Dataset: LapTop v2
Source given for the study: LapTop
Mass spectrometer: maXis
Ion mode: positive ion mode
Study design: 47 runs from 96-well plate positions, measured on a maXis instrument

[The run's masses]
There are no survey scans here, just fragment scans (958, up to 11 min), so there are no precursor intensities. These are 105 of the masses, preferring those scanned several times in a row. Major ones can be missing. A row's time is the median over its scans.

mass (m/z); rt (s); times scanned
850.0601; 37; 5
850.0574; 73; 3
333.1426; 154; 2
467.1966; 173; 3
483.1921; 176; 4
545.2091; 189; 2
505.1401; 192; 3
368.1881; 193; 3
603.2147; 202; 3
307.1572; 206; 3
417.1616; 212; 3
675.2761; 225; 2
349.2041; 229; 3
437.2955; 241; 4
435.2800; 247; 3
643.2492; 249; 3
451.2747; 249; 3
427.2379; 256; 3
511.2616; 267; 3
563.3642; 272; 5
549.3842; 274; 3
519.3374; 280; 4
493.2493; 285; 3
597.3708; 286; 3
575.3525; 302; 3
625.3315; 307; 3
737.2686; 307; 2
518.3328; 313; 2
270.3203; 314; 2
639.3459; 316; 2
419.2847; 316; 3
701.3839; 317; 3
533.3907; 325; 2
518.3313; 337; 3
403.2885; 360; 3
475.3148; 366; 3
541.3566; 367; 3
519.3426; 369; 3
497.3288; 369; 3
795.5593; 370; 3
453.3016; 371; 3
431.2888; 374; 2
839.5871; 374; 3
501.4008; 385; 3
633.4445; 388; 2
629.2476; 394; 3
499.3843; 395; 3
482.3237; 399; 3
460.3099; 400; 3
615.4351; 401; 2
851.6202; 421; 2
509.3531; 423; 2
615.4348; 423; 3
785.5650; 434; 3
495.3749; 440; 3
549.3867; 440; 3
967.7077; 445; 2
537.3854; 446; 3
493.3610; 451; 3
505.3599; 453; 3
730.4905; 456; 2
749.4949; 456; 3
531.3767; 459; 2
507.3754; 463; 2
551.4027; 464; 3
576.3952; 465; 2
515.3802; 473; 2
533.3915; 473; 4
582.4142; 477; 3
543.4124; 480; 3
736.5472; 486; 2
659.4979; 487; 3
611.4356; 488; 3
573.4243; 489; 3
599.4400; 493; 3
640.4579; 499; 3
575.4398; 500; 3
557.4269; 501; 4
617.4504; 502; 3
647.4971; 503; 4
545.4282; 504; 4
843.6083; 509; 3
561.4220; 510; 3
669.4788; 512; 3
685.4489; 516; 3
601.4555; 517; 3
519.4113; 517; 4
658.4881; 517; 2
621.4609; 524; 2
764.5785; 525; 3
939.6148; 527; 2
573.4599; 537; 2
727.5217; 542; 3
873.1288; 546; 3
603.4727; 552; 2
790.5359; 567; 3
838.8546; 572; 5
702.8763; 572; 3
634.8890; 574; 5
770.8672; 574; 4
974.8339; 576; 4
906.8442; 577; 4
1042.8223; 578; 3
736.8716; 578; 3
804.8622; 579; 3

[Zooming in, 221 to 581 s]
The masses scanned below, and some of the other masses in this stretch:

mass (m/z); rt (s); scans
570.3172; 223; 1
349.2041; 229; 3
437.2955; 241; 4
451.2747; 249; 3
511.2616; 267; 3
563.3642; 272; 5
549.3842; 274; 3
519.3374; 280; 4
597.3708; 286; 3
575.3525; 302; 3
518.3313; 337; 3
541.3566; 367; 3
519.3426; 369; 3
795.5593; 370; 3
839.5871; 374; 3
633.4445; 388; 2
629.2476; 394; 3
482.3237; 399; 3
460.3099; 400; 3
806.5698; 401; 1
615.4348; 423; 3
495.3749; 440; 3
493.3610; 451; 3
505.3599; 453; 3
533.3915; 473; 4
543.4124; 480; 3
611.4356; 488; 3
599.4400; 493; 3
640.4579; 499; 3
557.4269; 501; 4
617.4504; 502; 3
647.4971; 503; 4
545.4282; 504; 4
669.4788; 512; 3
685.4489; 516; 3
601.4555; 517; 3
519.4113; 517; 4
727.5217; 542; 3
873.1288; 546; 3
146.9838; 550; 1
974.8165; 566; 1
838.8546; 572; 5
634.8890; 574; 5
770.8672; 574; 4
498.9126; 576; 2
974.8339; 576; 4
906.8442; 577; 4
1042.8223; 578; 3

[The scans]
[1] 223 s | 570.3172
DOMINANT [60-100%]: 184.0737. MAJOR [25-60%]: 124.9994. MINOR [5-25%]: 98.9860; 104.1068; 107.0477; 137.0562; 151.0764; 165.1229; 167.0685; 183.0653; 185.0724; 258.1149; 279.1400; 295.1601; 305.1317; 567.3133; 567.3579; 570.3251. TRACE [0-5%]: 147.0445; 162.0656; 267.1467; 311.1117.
Best ion formula, uncertain: C29H49NO8P+.
Peak assignments:
  m/z 104.1068 C5H14NO+
  m/z 124.9994 C2H6O4P+
  m/z 147.0445 C9H7O2+
  m/z 183.0653 C9H11O4+
  m/z 184.0737 C5H15NO4P+
  m/z 305.1317 C24H17+
  m/z 570.3251 C29H49NO8P+ (precursor)

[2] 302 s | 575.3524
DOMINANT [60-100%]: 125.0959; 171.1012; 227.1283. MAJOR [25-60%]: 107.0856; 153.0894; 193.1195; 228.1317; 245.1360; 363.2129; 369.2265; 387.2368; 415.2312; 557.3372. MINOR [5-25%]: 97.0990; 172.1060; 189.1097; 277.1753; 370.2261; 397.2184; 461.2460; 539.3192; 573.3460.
Best ion formula, uncertain: C28H51N2O10+. The call may need more than this one scan. (p = 0.61).
Peak assignments:
  m/z 107.0856 C8H11+
  m/z 125.0959 C8H13O+
  m/z 171.1012 C9H15O3+
  m/z 227.1283 C12H19O4+
  m/z 277.1753 C12H25N2O5+
  m/z 363.2129 C16H31N2O7+
  m/z 369.2265 C20H33O6+
  m/z 387.2368 C20H35O7+
  m/z 397.2184 C16H33N2O9+

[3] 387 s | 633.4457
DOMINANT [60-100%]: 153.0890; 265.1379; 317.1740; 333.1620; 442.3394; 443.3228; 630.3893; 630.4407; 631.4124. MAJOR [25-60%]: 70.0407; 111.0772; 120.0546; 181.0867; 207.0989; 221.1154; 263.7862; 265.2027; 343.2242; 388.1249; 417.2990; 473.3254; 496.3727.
Best ion formula, uncertain: C34H66O8P+. This ion alone may not settle the call.

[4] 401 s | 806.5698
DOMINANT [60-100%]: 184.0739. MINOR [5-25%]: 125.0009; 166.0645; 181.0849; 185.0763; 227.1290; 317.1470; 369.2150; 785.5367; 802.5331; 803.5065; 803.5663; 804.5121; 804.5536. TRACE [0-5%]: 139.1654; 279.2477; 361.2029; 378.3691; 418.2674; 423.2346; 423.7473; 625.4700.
Ion C46H81NO8P+, likely [M+H]+ of C46H80NO8P; structure open. (p = 0.89).
Peak assignments:
  m/z 166.0645 C12H8N+
  m/z 181.0849 C10H13O3+
  m/z 184.0739 C5H15NO4P+

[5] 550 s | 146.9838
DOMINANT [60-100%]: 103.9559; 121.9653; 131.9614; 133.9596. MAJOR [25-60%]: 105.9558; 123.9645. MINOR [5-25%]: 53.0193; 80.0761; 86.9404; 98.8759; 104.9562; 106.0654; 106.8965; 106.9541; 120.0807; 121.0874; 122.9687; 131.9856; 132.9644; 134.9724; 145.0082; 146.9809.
Reads as inorganic or metal-containing ion. (p = 0.80)

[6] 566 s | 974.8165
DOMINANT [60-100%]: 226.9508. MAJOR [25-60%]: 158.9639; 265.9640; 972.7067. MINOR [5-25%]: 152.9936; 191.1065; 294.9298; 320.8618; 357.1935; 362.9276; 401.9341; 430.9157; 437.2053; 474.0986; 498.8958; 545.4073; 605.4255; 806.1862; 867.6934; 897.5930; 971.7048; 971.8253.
Best ion formula, uncertain: C63H108NO6+. Some main peaks are unassigned, so the spectrum may be mixed.

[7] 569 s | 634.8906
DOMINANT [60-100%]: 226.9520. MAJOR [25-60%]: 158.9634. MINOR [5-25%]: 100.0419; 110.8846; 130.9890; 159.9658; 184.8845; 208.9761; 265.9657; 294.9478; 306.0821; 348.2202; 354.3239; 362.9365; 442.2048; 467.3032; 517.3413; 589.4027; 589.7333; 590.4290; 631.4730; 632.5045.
Reads as inorganic or metal-containing ion. This scan alone may not settle the call. (p = 0.73)

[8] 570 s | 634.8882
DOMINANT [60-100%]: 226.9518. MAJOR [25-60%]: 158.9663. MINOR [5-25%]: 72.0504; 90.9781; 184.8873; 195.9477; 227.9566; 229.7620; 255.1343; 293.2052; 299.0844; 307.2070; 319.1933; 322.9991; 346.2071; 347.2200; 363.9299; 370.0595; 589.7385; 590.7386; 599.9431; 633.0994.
Reads as inorganic or metal-containing ion. This scan alone may not settle the call. (p = 0.72)

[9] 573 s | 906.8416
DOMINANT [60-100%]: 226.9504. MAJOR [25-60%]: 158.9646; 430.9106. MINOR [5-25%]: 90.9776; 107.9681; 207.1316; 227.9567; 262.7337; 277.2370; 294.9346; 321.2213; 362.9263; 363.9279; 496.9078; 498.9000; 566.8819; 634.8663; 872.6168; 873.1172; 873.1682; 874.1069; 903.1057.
Best ion formula, uncertain: C57H112NO6+. This scan alone may not settle the call. Some main peaks are unassigned, so the spectrum may be mixed.

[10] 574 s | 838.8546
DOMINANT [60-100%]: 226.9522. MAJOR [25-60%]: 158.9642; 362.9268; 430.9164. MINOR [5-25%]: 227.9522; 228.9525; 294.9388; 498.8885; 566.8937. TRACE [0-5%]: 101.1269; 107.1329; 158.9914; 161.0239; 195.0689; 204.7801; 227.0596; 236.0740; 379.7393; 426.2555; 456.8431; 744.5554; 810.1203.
Reads as salt cluster ion (C12H8O20F6Na11+). (p = 0.89)

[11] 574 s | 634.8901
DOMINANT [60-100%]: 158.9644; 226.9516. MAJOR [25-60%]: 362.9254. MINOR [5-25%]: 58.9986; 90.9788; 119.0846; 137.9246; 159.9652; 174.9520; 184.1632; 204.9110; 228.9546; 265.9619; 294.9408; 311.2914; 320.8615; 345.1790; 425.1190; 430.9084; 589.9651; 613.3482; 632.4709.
Reads as inorganic or metal-containing ion. This scan alone may not settle the call. (p = 0.78)

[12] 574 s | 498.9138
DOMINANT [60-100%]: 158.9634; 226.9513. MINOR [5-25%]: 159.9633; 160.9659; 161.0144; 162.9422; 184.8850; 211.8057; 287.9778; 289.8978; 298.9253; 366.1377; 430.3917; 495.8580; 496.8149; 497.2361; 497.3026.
Reads as inorganic or metal-containing ion. (p = 0.80)

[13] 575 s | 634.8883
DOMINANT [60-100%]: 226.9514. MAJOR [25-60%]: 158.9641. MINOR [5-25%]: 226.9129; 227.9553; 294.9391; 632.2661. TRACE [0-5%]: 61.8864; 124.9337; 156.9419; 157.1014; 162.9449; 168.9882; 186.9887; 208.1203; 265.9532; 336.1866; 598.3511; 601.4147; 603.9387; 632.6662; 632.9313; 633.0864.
Reads as inorganic or metal-containing ion. (p = 0.65)

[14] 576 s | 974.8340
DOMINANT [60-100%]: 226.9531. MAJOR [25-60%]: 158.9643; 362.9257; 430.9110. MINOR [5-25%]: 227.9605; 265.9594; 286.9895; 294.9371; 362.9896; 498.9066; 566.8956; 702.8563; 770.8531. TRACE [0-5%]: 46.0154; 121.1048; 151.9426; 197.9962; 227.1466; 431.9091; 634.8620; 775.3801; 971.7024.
Best ion formula, uncertain: C58H113NNaO8+. This ion alone may not settle the call. Some main peaks are unassigned, so the spectrum may be mixed.

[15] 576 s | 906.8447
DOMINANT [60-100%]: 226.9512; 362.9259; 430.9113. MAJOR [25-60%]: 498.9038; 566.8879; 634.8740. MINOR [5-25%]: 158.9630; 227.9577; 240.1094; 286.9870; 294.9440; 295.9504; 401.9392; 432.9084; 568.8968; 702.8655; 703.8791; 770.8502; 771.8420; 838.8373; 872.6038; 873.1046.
Best ion formula, uncertain: C57H112NO6+. This scan alone may not settle the call. Some main peaks are unassigned, so the spectrum may be mixed.

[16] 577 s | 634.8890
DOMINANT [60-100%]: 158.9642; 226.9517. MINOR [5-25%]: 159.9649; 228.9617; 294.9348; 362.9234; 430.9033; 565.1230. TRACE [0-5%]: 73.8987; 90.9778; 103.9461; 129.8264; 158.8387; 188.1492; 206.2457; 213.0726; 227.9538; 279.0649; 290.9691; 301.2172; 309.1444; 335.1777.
Reads as inorganic or metal-containing ion. (p = 0.80)

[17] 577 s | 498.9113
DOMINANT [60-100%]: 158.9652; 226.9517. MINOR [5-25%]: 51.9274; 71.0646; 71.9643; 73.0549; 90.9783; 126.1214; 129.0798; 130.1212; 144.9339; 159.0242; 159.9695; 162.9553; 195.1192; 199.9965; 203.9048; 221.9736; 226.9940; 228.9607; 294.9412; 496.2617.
Reads as inorganic or metal-containing ion. (p = 0.65)

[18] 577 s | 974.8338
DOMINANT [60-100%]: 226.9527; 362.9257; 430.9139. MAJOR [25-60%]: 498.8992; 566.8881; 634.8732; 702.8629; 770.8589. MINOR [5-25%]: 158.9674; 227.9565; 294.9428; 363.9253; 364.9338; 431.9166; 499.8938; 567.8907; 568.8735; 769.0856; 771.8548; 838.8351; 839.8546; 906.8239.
Best ion formula, uncertain: C58H113NNaO8+. This ion alone may not settle the call. Some main peaks are unassigned, so the spectrum may be mixed.

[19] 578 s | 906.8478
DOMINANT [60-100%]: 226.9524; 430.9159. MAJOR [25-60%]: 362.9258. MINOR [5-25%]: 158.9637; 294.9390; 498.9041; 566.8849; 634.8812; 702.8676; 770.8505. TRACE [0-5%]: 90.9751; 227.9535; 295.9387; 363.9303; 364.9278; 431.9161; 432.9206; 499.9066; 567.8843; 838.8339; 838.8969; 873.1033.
Reads as salt cluster ion (C15H19O26Na11K+). (p = 0.54)

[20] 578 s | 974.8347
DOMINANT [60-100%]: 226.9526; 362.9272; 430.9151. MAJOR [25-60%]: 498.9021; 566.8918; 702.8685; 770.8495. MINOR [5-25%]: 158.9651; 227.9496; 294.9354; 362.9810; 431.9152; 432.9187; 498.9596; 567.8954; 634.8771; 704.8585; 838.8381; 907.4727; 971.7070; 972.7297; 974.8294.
Best ion formula, uncertain: C58H113NNaO8+. This ion alone may not settle the call. Some main peaks are unassigned, so the spectrum may be mixed.

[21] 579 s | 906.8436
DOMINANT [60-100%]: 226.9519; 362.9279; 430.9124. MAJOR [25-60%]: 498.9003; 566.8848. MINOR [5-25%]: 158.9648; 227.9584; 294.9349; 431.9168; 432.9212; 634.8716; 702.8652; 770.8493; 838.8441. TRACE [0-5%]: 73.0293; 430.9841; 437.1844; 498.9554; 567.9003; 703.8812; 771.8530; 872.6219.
Best ion formula, uncertain: C57H112NO6+. This scan alone may not settle the call. Some main peaks are unassigned, so the spectrum may be mixed.

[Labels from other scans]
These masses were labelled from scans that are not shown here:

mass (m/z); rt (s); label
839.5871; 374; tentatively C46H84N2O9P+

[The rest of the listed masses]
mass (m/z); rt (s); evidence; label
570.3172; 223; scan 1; tentatively C29H49NO8P+
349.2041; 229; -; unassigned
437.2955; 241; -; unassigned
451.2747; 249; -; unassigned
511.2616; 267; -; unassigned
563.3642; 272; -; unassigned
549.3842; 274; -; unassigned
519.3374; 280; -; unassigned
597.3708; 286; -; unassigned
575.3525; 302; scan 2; tentatively C28H51N2O10+
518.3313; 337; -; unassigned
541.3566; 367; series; probably a PEG-type polymer or detergent, one of a series with steps of C2H4O
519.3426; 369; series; probably a PEG-type polymer or detergent, one of a series with steps of C2H4O
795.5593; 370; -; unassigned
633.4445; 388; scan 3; tentatively C34H66O8P+
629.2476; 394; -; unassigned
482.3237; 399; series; probably a PEG-type polymer or detergent, one of a series with steps of C2H4O
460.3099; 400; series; probably a PEG-type polymer or detergent, one of a series with steps of C2H4O
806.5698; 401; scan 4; probably C46H80NO8P [M+H]+
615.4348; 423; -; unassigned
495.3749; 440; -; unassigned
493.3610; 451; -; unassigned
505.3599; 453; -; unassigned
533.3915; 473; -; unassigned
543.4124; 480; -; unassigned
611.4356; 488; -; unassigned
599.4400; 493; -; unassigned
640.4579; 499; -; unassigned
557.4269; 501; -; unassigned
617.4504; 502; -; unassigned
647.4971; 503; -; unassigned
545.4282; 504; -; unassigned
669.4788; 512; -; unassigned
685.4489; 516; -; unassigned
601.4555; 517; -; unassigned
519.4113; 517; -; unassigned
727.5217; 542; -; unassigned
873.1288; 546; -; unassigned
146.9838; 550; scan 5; probably an inorganic or metal-containing ion
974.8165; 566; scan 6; tentatively C63H108NO6+ (the spectrum may be mixed)
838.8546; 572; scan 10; probably a salt cluster ion
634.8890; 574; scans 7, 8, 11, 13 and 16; probably an inorganic or metal-containing ion
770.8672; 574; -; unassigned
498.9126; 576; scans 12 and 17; probably an inorganic or metal-containing ion
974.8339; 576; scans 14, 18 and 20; tentatively C58H113NNaO8+ (the spectrum may be mixed)
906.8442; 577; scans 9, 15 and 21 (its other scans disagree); tentatively C57H112NO6+ (the spectrum may be mixed)
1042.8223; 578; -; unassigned